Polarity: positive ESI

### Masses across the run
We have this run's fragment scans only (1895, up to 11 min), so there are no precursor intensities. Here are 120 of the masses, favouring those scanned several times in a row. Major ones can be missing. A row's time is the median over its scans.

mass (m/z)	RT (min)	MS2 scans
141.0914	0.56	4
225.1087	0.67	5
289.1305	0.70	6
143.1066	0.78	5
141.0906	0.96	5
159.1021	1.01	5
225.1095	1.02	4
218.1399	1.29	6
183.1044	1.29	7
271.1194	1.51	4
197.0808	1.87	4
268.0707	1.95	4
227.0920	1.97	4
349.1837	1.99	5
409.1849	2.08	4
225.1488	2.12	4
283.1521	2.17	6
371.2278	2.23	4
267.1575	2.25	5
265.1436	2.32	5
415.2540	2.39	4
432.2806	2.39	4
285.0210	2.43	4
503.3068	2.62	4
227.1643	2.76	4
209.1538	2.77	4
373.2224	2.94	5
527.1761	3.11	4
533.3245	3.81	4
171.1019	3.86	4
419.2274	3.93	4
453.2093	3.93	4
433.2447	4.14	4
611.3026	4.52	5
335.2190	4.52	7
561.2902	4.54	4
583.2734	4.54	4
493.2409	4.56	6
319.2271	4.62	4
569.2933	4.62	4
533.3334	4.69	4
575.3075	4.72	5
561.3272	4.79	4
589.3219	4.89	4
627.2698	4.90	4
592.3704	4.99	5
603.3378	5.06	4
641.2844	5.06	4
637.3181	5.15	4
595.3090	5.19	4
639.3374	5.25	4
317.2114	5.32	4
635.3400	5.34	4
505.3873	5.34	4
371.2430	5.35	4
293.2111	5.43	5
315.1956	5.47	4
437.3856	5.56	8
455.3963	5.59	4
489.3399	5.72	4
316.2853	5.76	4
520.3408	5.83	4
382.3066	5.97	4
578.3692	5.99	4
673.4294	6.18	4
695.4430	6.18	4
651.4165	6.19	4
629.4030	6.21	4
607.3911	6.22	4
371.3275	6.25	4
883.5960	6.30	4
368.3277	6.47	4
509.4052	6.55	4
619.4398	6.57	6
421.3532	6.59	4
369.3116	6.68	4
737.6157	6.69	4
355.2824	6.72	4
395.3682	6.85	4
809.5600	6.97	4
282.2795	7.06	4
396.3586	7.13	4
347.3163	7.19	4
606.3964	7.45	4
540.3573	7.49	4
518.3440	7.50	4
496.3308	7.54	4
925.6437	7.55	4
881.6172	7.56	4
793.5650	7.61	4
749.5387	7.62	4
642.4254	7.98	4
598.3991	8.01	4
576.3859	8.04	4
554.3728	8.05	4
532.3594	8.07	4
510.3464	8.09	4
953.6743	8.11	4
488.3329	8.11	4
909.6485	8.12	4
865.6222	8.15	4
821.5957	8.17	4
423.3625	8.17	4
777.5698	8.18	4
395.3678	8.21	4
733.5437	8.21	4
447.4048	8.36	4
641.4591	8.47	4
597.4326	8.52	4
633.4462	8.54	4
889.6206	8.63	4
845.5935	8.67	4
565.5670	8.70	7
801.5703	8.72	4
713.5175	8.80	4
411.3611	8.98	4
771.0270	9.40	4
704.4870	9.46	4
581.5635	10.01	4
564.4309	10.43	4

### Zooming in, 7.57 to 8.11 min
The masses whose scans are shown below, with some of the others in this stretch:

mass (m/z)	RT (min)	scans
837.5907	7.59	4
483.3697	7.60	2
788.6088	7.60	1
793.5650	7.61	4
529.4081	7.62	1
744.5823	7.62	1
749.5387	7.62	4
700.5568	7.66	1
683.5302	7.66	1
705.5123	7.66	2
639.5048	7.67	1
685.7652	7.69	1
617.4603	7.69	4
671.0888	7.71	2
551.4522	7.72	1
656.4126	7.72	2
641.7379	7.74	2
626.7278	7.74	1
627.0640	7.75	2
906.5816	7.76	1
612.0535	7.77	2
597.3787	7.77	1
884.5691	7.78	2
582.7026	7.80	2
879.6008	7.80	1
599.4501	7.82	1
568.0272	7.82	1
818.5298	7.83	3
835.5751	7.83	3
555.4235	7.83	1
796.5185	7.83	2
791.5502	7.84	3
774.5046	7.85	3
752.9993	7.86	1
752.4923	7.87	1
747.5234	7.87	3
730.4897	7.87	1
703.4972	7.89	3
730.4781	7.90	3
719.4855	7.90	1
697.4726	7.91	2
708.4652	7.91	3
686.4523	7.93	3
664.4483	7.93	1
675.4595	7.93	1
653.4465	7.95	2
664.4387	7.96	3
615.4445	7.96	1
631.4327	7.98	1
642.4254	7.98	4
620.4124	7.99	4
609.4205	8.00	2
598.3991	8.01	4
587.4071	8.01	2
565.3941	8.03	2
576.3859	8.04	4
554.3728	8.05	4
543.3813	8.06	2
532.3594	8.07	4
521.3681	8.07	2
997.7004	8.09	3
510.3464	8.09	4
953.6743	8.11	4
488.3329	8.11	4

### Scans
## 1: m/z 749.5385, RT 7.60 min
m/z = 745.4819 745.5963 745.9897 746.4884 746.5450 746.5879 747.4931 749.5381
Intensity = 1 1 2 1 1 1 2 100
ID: Best ion formula, uncertain: C38H78NaO12+. Another ion of the same compound would help confirm this.

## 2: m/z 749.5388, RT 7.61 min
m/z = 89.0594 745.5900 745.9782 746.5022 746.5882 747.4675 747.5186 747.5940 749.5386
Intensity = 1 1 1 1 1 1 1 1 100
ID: Best ion formula, uncertain: C38H78NaO12+. Another ion of the same compound would help confirm this.

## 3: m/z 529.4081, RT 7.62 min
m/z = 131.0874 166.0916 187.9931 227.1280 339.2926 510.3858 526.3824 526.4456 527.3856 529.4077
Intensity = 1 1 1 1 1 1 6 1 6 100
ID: Best ion formula, uncertain: C28H58NaO7+. Another ion of the same compound would help confirm this.

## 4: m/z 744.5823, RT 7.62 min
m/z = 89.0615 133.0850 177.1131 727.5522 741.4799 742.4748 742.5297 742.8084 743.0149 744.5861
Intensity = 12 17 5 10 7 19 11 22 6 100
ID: Best ion formula, uncertain: C38H82NO12+.

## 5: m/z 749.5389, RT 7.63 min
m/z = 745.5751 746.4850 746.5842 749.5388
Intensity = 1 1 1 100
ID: Best ion formula, uncertain: C38H78NaO12+. Another ion of the same compound would help confirm this.

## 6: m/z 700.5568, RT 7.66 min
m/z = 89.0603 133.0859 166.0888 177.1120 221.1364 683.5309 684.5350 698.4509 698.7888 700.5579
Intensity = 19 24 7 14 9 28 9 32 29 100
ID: Best ion formula, uncertain: C36H78NO11+.

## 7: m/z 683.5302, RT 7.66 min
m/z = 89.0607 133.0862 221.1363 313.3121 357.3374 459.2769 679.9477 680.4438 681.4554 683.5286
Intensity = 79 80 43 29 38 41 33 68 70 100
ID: Best ion formula, uncertain: C36H75O11+. A better scan would help confirm this.

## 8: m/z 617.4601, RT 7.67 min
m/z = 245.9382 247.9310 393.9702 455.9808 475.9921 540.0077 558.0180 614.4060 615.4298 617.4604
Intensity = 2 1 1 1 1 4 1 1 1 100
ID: Best ion formula, uncertain: C32H66NaO9+. Another ion of the same compound would help confirm this.

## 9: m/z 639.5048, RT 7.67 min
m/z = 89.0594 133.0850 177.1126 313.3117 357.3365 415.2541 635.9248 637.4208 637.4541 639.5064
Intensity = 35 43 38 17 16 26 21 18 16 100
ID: C34H71O10+; most likely C34H70O10 as [M+H]+. No structure assigned.

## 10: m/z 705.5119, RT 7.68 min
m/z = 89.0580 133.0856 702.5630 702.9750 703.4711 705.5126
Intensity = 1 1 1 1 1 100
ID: Best ion formula, uncertain: C36H74NaO11+. Another ion of the same compound would help confirm this.

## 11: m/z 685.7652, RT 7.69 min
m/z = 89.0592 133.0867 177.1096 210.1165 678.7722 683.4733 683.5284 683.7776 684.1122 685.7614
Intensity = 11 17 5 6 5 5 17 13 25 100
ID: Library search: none. No confident formula. Small ions: 89.0592 C4H9O2+. Commonly read as 89.0592 (polyethylene glycol unit), though other structures fit.

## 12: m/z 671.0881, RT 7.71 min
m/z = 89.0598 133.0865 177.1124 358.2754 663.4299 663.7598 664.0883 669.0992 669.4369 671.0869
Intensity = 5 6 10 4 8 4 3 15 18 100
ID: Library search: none. No confident formula. Small ions: 89.0598 C4H9O2+. Commonly read as 89.0598 (polyethylene glycol unit), though other structures fit.

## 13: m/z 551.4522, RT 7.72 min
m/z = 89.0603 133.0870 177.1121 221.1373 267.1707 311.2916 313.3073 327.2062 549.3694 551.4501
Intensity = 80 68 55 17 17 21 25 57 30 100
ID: Composition C30H63O8+; not identified further. A better scan would help confirm this.

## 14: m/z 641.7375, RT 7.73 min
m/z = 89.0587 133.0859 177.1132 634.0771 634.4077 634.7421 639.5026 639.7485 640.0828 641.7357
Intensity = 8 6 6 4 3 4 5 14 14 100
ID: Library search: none. No confident formula.

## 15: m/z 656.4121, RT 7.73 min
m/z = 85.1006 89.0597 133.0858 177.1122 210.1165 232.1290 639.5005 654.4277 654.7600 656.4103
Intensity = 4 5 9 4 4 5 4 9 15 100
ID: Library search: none. No confident formula. Small ions: 89.0597 C4H9O2+, 85.1006 C6H13+. Commonly read as 89.0597 (polyethylene glycol unit), though other structures fit.

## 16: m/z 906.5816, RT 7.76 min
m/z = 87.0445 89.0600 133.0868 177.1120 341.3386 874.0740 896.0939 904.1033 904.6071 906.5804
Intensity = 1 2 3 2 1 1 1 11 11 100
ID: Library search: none. No confident formula. Small ions: 89.0600 C4H9O2+, 87.0445 C4H7O2+. Commonly read as 89.0600 (polyethylene glycol unit), though other structures fit.

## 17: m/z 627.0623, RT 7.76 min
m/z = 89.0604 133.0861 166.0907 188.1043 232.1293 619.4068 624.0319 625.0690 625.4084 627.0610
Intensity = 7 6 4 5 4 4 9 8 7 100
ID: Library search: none. No confident formula. Small ions: 89.0604 C4H9O2+. Commonly read as 89.0604 (polyethylene glycol unit), though other structures fit.

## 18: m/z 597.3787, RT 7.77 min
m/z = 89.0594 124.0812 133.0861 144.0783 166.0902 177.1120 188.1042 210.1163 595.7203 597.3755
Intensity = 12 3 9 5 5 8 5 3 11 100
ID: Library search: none. No confident formula. Small ions: 89.0594 C4H9O2+. Commonly read as 89.0594 (polyethylene glycol unit), though other structures fit.

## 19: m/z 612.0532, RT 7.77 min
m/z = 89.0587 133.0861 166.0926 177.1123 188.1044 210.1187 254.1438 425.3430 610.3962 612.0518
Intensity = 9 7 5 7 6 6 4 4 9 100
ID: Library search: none. No confident formula.

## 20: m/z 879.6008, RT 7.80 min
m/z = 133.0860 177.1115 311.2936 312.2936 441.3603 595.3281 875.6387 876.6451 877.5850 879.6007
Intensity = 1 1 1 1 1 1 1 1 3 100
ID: Best ion formula, uncertain: C44H88NaO15+. Another ion of the same compound would help confirm this.

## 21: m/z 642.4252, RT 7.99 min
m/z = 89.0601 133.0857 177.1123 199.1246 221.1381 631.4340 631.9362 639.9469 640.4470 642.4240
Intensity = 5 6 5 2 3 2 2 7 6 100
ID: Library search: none. No confident formula. Small ions: 89.0601 C4H9O2+. Commonly read as 89.0601 (polyethylene glycol unit), though other structures fit.

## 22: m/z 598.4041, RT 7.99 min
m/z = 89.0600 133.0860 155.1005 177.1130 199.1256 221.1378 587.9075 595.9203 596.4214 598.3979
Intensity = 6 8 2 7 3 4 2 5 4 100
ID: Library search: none. No confident formula. Small ions: 89.0600 C4H9O2+. Commonly read as 89.0600 (polyethylene glycol unit), though other structures fit.

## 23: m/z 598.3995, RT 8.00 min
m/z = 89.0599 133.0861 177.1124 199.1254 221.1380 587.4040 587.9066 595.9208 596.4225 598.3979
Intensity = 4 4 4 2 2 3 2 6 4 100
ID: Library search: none. No confident formula. Small ions: 89.0599 C4H9O2+. Commonly read as 89.0599 (polyethylene glycol unit), though other structures fit.

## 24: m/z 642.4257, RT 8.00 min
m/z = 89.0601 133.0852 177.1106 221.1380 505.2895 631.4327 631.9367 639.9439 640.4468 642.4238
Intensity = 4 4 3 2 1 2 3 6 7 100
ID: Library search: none. No confident formula. Small ions: 89.0601 C4H9O2+. Commonly read as 89.0601 (polyethylene glycol unit), though other structures fit.

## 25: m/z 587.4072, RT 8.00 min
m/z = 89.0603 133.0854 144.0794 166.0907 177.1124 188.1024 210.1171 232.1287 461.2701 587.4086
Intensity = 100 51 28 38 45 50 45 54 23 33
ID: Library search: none. No confident formula. Small ions: 89.0603 C4H9O2+. Commonly read as 89.0603 (polyethylene glycol unit), though other structures fit.

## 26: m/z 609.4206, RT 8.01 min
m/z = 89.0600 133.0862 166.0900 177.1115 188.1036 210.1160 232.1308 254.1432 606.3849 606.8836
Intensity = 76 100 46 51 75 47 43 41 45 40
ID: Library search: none. No confident formula. Small ions: 89.0600 C4H9O2+. Commonly read as 89.0600 (polyethylene glycol unit), though other structures fit.

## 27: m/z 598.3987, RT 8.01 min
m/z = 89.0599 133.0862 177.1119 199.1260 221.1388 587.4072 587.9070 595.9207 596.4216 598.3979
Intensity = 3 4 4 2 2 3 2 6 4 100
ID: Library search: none. No confident formula. Small ions: 89.0599 C4H9O2+. Commonly read as 89.0599 (polyethylene glycol unit), though other structures fit.

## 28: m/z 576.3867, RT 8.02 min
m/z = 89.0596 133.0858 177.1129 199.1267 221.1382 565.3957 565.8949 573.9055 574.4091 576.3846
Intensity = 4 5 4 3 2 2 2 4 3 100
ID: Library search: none. No confident formula. Small ions: 89.0596 C4H9O2+. Commonly read as 89.0596 (polyethylene glycol unit), though other structures fit.

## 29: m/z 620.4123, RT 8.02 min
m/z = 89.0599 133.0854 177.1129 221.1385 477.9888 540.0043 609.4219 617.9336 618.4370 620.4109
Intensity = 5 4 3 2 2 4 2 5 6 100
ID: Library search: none. No confident formula. Small ions: 89.0599 C4H9O2+. Commonly read as 89.0599 (polyethylene glycol unit), though other structures fit.

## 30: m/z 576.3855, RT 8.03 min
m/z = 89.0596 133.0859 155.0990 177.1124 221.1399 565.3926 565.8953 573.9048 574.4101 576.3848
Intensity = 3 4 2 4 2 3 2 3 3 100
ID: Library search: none. No confident formula. Small ions: 89.0596 C4H9O2+. Commonly read as 89.0596 (polyethylene glycol unit), though other structures fit.

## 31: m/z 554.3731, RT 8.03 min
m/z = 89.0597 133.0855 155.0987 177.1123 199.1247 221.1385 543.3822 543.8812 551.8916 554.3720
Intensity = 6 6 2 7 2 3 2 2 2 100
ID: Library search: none. No confident formula. Small ions: 89.0597 C4H9O2+. Commonly read as 89.0597 (polyethylene glycol unit), though other structures fit.

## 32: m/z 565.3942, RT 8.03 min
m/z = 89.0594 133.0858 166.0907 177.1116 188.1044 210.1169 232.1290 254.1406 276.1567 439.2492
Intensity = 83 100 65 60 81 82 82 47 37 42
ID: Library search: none. No confident formula. Small ions: 89.0594 C4H9O2+. Commonly read as 89.0594 (polyethylene glycol unit), though other structures fit.

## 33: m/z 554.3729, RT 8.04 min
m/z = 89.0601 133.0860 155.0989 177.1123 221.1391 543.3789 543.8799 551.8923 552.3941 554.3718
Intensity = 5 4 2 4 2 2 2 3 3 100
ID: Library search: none. No confident formula. Small ions: 89.0601 C4H9O2+. Commonly read as 89.0601 (polyethylene glycol unit), though other structures fit.

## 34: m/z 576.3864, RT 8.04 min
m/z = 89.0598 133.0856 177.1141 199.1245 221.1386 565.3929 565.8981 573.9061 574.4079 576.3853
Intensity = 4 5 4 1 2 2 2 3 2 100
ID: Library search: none. No confident formula. Small ions: 89.0598 C4H9O2+. Commonly read as 89.0598 (polyethylene glycol unit), though other structures fit.

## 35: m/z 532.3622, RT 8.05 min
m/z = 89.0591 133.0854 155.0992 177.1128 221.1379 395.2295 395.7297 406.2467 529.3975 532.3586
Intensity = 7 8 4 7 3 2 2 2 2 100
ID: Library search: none. No confident formula. Small ions: 89.0591 C4H9O2+. Commonly read as 89.0591 (polyethylene glycol unit), though other structures fit.

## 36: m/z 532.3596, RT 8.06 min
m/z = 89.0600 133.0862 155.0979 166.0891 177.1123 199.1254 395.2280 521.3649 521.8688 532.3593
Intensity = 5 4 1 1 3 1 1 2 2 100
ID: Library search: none. No confident formula. Small ions: 89.0600 C4H9O2+. Commonly read as 89.0600 (polyethylene glycol unit), though other structures fit.

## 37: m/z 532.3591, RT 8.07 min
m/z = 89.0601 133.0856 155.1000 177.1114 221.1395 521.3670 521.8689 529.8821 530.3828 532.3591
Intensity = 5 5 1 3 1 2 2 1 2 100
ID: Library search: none. No confident formula. Small ions: 89.0601 C4H9O2+. Commonly read as 89.0601 (polyethylene glycol unit), though other structures fit.

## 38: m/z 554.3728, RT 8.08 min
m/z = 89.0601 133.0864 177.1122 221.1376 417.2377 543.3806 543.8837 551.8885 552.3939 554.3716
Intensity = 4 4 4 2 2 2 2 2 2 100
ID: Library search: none. No confident formula. Small ions: 89.0601 C4H9O2+. Commonly read as 89.0601 (polyethylene glycol unit), though other structures fit.

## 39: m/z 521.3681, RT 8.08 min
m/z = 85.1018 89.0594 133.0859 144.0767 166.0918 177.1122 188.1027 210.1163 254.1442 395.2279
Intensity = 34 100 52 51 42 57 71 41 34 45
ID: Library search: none. No confident formula. Small ions: 144.0767 C5H10N3O2+, 89.0594 C4H9O2+, 85.1018 C6H13+. Commonly read as 89.0594 (polyethylene glycol unit), though other structures fit.

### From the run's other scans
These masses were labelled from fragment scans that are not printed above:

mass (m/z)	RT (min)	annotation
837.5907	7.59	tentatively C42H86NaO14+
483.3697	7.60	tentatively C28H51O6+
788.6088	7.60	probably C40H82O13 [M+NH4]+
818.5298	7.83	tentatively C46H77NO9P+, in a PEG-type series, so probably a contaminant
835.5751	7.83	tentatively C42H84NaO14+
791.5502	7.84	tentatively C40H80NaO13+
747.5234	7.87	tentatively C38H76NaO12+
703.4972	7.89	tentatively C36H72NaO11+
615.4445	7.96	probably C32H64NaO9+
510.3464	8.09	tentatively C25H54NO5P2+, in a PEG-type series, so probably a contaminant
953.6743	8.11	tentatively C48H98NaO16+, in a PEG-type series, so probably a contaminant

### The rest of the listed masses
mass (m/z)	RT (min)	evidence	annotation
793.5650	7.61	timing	probably [M+Na]+ of the molecule that gives 788.6088 (C40H82O13)
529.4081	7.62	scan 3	tentatively C28H58NaO7+
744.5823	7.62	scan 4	tentatively C38H82NO12+
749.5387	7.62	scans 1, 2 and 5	tentatively C38H78NaO12+
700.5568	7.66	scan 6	tentatively C36H78NO11+
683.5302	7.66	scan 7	tentatively C36H75O11+
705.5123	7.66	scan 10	tentatively C36H74NaO11+
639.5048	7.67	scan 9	probably C34H70O10 [M+H]+
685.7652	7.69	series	probably an ethoxylated polymer, in a series with steps of C2H4O
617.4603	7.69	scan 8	tentatively C32H66NaO9+
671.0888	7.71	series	probably an ethoxylated polymer, in a series with steps of C2H4O
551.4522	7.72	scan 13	probably C30H63O8+
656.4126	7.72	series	probably an ethoxylated polymer, in a series with steps of C2H4O
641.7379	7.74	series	probably an ethoxylated polymer, in a series with steps of C2H4O
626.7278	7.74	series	probably an ethoxylated polymer, in a series with steps of C2H4O
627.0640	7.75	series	probably an ethoxylated polymer, in a series with steps of C2H4O
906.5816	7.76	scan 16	unknown
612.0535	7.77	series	probably an ethoxylated polymer, in a series with steps of C2H4O
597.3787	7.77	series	probably an ethoxylated polymer, in a series with steps of C2H4O
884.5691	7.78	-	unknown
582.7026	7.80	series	probably an ethoxylated polymer, in a series with steps of C2H4O
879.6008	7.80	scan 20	tentatively C44H88NaO15+
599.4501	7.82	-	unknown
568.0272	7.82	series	probably an ethoxylated polymer, in a series with steps of C2H4O
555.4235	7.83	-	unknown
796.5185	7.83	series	probably an ethoxylated polymer, in a series with steps of C2H4O
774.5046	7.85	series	probably an ethoxylated polymer, in a series with steps of C2H4O
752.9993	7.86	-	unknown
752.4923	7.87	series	probably an ethoxylated polymer, in a series with steps of C2H4O
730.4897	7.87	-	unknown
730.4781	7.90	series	probably an ethoxylated polymer, in a series with steps of C2H4O
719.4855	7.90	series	probably an ethoxylated polymer, in a series with steps of C2H4O
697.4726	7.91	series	probably an ethoxylated polymer, in a series with steps of C2H4O
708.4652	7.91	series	probably an ethoxylated polymer, in a series with steps of C2H4O
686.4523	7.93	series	probably an ethoxylated polymer, in a series with steps of C2H4O
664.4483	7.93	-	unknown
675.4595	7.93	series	probably an ethoxylated polymer, in a series with steps of C2H4O
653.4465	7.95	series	probably an ethoxylated polymer, in a series with steps of C2H4O
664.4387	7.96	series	probably an ethoxylated polymer, in a series with steps of C2H4O
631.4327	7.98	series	probably an ethoxylated polymer, in a series with steps of C2H4O
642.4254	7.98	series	probably an ethoxylated polymer, in a series with steps of C2H4O
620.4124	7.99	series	probably an ethoxylated polymer, in a series with steps of C2H4O
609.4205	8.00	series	probably an ethoxylated polymer, in a series with steps of C2H4O
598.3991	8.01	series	probably an ethoxylated polymer, in a series with steps of C2H4O
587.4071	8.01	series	probably an ethoxylated polymer, in a series with steps of C2H4O
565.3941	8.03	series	probably an ethoxylated polymer, in a series with steps of C2H4O
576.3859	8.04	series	probably an ethoxylated polymer, in a series with steps of C2H4O
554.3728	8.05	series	probably an ethoxylated polymer, in a series with steps of C2H4O
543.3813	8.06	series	probably an ethoxylated polymer, in a series with steps of C2H4O
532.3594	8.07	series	probably an ethoxylated polymer, in a series with steps of C2H4O
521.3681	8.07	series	probably an ethoxylated polymer, in a series with steps of C2H4O
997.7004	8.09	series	probably an ethoxylated polymer, in a series with steps of C2H4O
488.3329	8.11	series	probably an ethoxylated polymer, in a series with steps of C2H4O

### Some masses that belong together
- At 7.60 min, 2 masses probably come from one molecule, C40H82O13: 788.6088 [M+NH4]+ and 793.5650 [M+Na]+.